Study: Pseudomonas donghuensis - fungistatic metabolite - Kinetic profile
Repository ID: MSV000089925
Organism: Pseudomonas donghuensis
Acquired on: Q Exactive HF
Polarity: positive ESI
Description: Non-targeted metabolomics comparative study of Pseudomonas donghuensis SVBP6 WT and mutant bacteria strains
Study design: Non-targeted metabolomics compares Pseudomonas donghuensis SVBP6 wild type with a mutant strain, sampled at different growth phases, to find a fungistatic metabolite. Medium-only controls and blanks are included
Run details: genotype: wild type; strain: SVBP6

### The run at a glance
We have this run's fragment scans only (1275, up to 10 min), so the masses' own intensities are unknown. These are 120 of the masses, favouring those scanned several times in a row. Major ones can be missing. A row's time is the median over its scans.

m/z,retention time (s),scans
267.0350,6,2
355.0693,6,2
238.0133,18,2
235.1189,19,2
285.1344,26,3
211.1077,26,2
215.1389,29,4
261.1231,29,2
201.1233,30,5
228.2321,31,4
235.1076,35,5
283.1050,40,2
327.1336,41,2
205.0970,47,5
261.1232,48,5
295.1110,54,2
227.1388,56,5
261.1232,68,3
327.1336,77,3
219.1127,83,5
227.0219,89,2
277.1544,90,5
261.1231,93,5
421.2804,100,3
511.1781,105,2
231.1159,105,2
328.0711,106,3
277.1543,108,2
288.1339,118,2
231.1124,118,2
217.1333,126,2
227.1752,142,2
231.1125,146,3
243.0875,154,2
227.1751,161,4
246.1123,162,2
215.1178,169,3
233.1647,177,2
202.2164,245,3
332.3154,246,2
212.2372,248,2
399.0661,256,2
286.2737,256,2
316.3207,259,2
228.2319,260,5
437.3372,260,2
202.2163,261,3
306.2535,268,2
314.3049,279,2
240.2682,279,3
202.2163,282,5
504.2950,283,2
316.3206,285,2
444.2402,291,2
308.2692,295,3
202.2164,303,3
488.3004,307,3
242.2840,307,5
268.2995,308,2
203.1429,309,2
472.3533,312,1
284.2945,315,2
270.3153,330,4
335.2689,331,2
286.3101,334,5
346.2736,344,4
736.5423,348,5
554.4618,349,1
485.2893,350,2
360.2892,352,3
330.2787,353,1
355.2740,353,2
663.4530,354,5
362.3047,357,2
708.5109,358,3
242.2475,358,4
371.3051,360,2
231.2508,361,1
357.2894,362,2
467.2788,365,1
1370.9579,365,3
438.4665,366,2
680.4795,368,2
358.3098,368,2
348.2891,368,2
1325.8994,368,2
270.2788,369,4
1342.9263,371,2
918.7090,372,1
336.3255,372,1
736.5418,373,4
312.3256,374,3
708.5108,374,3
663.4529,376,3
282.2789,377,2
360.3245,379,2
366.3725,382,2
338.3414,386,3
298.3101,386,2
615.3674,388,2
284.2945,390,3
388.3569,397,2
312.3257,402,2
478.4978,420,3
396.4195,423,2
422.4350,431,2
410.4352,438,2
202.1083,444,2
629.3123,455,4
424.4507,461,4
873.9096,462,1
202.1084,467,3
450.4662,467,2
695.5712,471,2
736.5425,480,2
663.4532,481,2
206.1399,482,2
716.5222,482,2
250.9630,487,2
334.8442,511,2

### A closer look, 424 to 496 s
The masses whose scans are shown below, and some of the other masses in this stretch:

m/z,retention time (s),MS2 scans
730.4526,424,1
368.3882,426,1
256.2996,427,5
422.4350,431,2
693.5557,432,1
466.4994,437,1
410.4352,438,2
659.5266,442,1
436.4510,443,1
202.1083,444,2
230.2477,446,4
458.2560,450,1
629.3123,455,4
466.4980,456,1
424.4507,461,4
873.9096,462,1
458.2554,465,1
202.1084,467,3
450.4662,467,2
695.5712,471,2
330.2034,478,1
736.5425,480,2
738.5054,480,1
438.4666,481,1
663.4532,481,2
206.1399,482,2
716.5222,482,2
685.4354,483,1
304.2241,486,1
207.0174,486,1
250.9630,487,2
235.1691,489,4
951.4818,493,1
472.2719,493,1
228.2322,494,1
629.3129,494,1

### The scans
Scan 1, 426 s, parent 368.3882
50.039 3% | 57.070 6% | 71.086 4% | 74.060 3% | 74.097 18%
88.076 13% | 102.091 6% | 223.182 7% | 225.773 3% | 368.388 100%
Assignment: Assigned product ions: 102.091 C5H12NO+, 88.076 C4H10NO+, 74.097 C4H12N+, 57.070 C4H9+. [M+H]+ of C24H49NO; a weak lead is 4-icosylmorpholine, CCCCCCCCCCCCCCCCCCCCN1CCOCC1 or something close to it.

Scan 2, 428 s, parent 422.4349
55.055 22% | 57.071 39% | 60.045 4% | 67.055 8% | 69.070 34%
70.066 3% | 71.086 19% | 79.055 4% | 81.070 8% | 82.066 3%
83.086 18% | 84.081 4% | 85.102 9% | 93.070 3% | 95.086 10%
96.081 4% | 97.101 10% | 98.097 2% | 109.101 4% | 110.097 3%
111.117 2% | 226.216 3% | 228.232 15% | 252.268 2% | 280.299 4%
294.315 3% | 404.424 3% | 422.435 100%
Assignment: Fragments: 69.070 C5H9+, 57.071 C4H9+. Ion formula C28H56NO+; adduct and structure open.

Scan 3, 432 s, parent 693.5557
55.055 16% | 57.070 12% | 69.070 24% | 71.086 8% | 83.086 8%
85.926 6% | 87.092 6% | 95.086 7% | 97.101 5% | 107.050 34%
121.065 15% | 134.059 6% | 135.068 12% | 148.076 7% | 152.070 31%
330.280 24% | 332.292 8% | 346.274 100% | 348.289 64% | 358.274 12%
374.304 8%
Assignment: Low-mass fragments fit 121.065 C8H9O+, 107.050 C7H7O+, 97.101 C7H13+, 83.086 C6H11+, 57.070 C4H9+. Tentative formulas, best first: C44H73N2O4+ 0.36.

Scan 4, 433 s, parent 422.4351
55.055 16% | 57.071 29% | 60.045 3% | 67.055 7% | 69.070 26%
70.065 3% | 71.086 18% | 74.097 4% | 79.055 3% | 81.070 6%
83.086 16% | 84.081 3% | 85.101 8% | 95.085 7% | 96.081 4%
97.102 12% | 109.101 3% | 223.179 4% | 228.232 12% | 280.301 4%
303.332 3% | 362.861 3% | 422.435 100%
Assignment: Fragments: 97.102 C7H13+, 83.086 C6H11+, 71.086 C5H11+, 69.070 C5H9+, 57.071 C4H9+, 55.055 C4H7+. Ion formula C28H56NO+; adduct and structure open.

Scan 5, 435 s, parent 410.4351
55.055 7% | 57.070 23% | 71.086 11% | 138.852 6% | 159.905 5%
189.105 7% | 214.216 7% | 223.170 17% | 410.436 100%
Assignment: Ion formula C27H56NO+; adduct and structure open.
Ranked candidates for C27H55NO [M+H]+: N-dodecyl-N-tetradecylformamide, CCCCCCCCCCCCCCN(C=O)CCCCCCCCCCCC 14% | N,N-di(tridecyl)formamide, CCCCCCCCCCCCCN(C=O)CCCCCCCCCCCCC 5% | none of these 81%

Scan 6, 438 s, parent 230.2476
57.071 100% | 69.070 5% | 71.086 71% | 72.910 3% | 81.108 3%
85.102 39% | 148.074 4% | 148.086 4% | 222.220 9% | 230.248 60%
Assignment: Fragments: 85.102 C6H13+, 71.086 C5H11+, 57.071 C4H9+. Ion formula C14H32NO+; adduct and structure open.

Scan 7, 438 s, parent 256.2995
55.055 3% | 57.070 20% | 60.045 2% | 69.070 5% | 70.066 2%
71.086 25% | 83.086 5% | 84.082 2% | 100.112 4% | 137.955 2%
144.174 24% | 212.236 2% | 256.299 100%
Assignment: Ion formula C17H38N+; adduct and structure open.

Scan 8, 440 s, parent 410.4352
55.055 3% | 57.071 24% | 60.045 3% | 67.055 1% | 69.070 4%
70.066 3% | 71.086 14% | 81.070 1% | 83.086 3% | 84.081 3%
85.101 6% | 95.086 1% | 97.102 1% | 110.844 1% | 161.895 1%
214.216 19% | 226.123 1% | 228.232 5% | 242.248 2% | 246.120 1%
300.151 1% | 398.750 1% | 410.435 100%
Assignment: Assigned product ions: 228.232 C14H30NO+, 214.216 C13H28NO+, 85.101 C6H13+, 71.086 C5H11+, 69.070 C5H9+, 57.071 C4H9+. Likely formula C27H55NO ([M+H]+, ion C27H56NO+).

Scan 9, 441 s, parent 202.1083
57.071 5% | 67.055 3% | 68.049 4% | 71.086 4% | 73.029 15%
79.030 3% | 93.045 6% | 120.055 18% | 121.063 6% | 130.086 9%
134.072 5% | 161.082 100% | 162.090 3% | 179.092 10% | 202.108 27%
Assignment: Best ion formula, uncertain: C10H12N5+. The call may need more than this one scan.

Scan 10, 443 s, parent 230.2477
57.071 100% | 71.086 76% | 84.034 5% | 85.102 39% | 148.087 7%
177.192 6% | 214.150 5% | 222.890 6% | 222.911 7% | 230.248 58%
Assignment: Fragment formulas: 85.102 C6H13+, 71.086 C5H11+, 57.071 C4H9+. Ion formula C14H32NO+; adduct and structure open.

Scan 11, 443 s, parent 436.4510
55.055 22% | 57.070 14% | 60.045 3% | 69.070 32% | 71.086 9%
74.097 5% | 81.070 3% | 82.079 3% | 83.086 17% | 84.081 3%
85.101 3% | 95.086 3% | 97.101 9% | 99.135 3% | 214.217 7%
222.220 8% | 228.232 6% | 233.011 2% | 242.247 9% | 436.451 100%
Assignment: Fragments: 69.070 C5H9+, 55.055 C4H7+. Ion formula C29H58NO+; adduct and structure open.

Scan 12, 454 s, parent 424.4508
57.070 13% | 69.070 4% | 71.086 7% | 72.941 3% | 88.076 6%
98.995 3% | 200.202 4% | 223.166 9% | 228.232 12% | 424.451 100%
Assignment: Fragment formulas: 228.232 C14H30NO+, 88.076 C4H10NO+, 71.086 C5H11+, 57.070 C4H9+. [M+H]+ of C28H57NO; a weak lead is N-tetradecyltetradecanamide, CCCCCCCCCCCCCCNC(=O)CCCCCCCCCCCCC or something close to it.

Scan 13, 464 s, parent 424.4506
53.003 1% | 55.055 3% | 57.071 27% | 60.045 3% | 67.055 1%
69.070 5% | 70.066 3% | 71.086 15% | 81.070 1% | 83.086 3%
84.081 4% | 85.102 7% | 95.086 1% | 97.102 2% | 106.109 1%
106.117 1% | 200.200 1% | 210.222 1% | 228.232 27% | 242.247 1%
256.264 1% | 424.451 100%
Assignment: Peaks explained: 228.232 C14H30NO+, 71.086 C5H11+, 57.071 C4H9+. Likely formula C28H57NO ([M+H]+, ion C28H58NO+).
Ranked candidates for C28H57NO [M+H]+: N-tetradecyltetradecan-1-imine oxide, CCCCCCCCCCCCCC=[N+]([O-])CCCCCCCCCCCCCC 18% | none of these 82%

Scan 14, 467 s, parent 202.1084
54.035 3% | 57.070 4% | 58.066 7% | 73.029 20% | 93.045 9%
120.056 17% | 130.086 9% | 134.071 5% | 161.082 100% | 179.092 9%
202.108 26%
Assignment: Ion formula C10H12N5+; adduct and structure open. This scan alone may not settle the call.

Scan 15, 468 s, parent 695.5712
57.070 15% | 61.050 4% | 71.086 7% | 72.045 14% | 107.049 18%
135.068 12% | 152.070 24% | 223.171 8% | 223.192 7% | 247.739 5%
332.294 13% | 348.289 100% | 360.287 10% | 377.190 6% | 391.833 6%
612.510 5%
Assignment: The ion at 348.289 would be the monomer if this is a proton-bound dimer. Low-mass fragments fit 152.070 C8H10NO2+, 107.049 C7H7O+, 72.045 C3H6NO+, 71.086 C5H11+, 57.070 C4H9+.

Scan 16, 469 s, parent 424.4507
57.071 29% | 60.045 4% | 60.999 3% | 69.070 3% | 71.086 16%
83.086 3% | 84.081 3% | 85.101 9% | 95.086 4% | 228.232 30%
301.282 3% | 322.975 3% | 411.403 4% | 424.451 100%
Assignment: Assigned product ions: 228.232 C14H30NO+, 85.101 C6H13+, 71.086 C5H11+, 57.071 C4H9+. Likely formula C28H57NO ([M+H]+, ion C28H58NO+).
Ranked candidates for C28H57NO [M+H]+: N-tetradecyltetradecan-1-imine oxide, CCCCCCCCCCCCCC=[N+]([O-])CCCCCCCCCCCCCC 18% | none of these 82%

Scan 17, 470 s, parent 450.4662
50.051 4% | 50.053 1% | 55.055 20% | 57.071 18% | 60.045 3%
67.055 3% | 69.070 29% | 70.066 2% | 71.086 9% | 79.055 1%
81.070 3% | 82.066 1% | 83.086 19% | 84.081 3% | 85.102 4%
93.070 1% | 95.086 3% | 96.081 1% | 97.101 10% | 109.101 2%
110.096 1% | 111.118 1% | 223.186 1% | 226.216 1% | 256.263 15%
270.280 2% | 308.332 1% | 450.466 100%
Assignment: Fragment formulas: 256.263 C16H34NO+, 97.101 C7H13+, 83.086 C6H11+, 69.070 C5H9+, 57.071 C4H9+, 55.055 C4H7+. Best ion formula, uncertain: C30H60NO+.

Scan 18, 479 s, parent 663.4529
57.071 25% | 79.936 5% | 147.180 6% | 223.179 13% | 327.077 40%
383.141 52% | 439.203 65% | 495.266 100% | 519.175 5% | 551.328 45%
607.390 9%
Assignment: Assigned product ions: 495.266 C30H40O4P+, 439.203 C26H32O4P+. [M+H]+ of C42H63O4P; probably Tris(2,4-di-tert-butylphenyl)phosphate, CC(C)(C)c1ccc(OP(=O)(Oc2ccc(C(C)(C)C)cc2C(C)(C)C)Oc2ccc(C(C)(C)C)cc2C(C)(C)C)c(C(C)(C)C)c1 or a near isomer.
Ranked candidates for C42H63O4P [M+H]+: Tris(2,4-di-tert-butylphenyl)phosphate, CC(C)(C)c1ccc(OP(=O)(Oc2ccc(C(C)(C)C)cc2C(C)(C)C)Oc2ccc(C(C)(C)C)cc2C(C)(C)C)c(C(C)(C)C)c1 31% | tris(3,5-ditert-butylphenyl) phosphate, CC(C)(C)c1cc(OP(=O)(Oc2cc(C(C)(C)C)cc(C(C)(C)C)c2)Oc2cc(C(C)(C)C)cc(C(C)(C)C)c2)cc(C(C)(C)C)c1 5% | tris[2-(2,4,4-trimethylpentan-2-yl)phenyl] phosphate, CC(C)(C)CC(C)(C)c1ccccc1OP(=O)(Oc1ccccc1C(C)(C)CC(C)(C)C)Oc1ccccc1C(C)(C)CC(C)(C)C 5% | none of these 59%

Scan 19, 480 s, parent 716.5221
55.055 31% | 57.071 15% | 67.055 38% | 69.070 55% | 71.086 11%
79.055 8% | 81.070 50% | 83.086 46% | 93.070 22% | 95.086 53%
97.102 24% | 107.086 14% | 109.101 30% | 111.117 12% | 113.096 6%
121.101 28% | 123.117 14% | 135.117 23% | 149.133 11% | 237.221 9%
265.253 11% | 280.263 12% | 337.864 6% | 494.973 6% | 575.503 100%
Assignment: Assigned ions: 575.503 C37H67O4+, 95.086 C7H11+, 83.086 C6H11+, 81.070 C6H9+, 69.070 C5H9+, 67.055 C5H7+. Lipid: PE 34:2 (C39H74NO8P, [M+H]+).

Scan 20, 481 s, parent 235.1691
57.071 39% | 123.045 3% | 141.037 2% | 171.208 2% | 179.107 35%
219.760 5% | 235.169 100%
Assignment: Mass differences fit C4H8 to 179.107. Likely 3,5-Ditert-butyl-4-hydroxybenzaldehyde, CC(C)(C)c1cc(C=O)cc(C(C)(C)C)c1O (C15H22O2, [M+H]+).
Ranked candidates for C15H22O2 [M+H]+: 3,5-Ditert-butyl-4-hydroxybenzaldehyde, CC(C)(C)c1cc(C=O)cc(C(C)(C)C)c1O 88% | 3,5-Di-tert-butylsalicylaldehyde, CC(C)(C)c1cc(C=O)c(O)c(C(C)(C)C)c1 6% | none of these 6%

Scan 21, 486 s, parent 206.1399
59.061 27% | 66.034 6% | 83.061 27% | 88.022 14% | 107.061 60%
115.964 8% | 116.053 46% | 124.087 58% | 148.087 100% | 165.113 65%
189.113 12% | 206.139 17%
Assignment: Ion formula C10H16N5+; adduct and structure open.

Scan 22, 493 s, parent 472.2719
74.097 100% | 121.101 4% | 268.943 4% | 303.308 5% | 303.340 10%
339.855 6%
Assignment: Low-mass fragments fit 74.097 C4H12N+. Tentative formulas, best first: C27H39ClN3O2+ 0.20.

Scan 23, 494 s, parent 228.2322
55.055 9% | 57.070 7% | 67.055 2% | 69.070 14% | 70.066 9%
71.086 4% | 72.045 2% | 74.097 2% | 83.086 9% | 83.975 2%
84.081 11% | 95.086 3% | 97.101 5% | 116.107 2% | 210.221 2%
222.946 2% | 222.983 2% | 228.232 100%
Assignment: Mass differences fit H2O to 210.221. Fragments: 84.081 C5H10N+, 83.086 C6H11+, 70.066 C4H8N+, 69.070 C5H9+, 57.070 C4H9+, 55.055 C4H7+. Likely formula C14H29NO ([M+H]+, ion C14H30NO+).

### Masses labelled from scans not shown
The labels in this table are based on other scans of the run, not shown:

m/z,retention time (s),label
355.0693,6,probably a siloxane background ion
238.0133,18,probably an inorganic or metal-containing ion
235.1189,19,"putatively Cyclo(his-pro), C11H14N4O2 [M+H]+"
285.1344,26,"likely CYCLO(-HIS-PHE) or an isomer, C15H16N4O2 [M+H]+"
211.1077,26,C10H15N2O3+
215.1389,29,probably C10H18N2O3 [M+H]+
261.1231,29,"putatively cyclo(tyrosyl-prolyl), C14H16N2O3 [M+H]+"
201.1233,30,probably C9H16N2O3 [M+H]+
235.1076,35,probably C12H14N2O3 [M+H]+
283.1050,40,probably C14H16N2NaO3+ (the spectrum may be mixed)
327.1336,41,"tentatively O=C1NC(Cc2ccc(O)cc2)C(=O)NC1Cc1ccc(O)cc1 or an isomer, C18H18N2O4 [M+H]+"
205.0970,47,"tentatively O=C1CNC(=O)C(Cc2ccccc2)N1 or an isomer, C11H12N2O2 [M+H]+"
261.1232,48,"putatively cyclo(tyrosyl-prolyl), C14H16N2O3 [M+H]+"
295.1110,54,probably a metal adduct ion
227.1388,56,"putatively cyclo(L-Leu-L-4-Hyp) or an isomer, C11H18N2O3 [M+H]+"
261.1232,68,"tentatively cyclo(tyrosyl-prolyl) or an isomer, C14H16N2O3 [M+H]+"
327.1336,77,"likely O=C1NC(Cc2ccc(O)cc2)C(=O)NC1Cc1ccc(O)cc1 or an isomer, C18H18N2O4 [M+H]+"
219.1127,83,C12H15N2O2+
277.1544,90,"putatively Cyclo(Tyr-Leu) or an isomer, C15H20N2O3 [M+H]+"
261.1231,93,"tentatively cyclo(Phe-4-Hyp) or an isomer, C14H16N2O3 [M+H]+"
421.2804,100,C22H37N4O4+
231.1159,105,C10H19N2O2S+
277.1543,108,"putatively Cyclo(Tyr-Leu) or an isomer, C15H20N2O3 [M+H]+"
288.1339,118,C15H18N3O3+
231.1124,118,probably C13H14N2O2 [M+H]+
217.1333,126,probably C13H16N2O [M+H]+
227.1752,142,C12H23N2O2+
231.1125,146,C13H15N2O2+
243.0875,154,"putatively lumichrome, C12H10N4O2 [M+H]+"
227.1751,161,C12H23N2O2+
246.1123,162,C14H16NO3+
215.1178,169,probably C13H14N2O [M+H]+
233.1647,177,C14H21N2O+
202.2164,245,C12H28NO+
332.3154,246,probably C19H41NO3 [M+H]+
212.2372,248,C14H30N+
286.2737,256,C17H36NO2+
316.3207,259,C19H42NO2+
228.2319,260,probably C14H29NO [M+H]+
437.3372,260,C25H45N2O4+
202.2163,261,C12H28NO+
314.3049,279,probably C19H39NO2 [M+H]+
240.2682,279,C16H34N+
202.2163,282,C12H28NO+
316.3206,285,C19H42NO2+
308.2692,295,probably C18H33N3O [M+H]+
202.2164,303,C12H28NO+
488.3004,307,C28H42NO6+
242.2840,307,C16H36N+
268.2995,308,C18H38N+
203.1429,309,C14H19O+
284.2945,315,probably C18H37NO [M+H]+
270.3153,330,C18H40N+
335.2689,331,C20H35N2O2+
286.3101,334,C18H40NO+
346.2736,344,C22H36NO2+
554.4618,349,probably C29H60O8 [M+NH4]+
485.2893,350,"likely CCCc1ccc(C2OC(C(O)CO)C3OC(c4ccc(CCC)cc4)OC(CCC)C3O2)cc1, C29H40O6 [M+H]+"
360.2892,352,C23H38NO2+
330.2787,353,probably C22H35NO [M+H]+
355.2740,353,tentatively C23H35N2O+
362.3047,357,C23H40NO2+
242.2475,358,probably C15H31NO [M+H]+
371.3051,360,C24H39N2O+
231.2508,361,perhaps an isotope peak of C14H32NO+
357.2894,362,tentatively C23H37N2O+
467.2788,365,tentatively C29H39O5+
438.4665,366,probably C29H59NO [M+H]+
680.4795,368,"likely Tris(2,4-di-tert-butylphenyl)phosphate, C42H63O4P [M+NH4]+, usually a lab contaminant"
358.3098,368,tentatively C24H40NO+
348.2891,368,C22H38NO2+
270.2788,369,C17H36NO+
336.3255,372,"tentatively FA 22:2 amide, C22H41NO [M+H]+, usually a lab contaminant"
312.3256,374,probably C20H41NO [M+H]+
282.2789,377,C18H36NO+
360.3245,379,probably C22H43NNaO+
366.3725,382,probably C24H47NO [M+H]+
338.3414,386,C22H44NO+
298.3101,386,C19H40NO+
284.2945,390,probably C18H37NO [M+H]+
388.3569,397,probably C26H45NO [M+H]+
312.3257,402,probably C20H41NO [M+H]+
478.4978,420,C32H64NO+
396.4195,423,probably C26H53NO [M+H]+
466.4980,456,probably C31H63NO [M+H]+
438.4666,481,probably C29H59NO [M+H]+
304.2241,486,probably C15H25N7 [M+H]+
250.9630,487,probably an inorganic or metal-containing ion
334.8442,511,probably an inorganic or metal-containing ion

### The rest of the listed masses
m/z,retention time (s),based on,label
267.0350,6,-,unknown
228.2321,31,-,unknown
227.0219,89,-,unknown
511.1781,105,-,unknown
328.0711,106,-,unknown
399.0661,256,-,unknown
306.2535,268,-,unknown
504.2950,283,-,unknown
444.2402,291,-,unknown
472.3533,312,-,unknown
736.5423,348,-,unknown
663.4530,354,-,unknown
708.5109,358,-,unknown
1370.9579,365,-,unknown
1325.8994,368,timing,"probably [2M+H]+ of the molecule that gives 680.4795 (likely Tris(2,4-di-tert-butylphenyl)phosphate), usually a lab contaminant"
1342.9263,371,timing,"probably [2M+NH4]+ of the molecule that gives 680.4795 (likely Tris(2,4-di-tert-butylphenyl)phosphate), usually a lab contaminant"
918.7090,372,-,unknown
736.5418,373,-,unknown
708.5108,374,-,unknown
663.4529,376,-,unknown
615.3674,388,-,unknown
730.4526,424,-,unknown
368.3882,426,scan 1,"tentatively 4-icosylmorpholine or an isomer, C24H49NO [M+H]+, usually a lab contaminant"
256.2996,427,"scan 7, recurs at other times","C17H38N+ (perhaps background, or a peak's tail)"
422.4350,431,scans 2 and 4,C28H56NO+
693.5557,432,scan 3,unknown
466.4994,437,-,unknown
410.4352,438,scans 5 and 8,probably C27H55NO [M+H]+
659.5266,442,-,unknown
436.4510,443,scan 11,C29H58NO+
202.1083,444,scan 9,tentatively C10H12N5+
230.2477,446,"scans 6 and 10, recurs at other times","C14H32NO+ (perhaps background, or a peak's tail)"
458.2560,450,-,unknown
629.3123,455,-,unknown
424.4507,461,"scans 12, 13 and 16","tentatively N-tetradecyltetradecanamide or an isomer, C28H57NO [M+H]+"
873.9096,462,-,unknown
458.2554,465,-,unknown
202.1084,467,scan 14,probably C10H12N5+
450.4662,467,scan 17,tentatively C30H60NO+
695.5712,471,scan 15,unknown
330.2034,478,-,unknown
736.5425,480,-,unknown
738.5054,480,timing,probably [M+Na]+ of the molecule that gives 716.5222 (PE 34:2)
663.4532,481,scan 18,"likely Tris(2,4-di-tert-butylphenyl)phosphate or an isomer, C42H63O4P [M+H]+, usually a lab contaminant"
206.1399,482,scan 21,C10H16N5+
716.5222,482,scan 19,"PE 34:2, C39H74NO8P [M+H]+"
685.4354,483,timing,"probably [M+Na]+ of the molecule that gives 663.4532 (likely Tris(2,4-di-tert-butylphenyl)phosphate or an isomer), usually a lab contaminant"
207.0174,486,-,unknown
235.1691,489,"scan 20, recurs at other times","likely 3,5-Ditert-butyl-4-hydroxybenzaldehyde, C15H22O2 [M+H]+, usually a lab contaminant (perhaps background, or a peak's tail)"
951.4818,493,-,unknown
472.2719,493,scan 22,unknown
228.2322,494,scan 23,probably C14H29NO [M+H]+
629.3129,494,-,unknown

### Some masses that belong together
- At 368 s, 3 masses probably come from one molecule, likely Tris(2,4-di-tert-butylphenyl)phosphate (C42H63O4P), usually a lab contaminant: 680.4795 [M+NH4]+, 1325.8994 [2M+H]+ and 1342.9263 [2M+NH4]+.
- At 481 s, 2 masses probably come from one molecule, likely Tris(2,4-di-tert-butylphenyl)phosphate or an isomer (C42H63O4P), usually a lab contaminant: 663.4532 [M+H]+ and 685.4354 [M+Na]+.
- At 482 s, 2 masses probably come from one molecule, PE 34:2 (C39H74NO8P): 716.5222 [M+H]+ and 738.5054 [M+Na]+.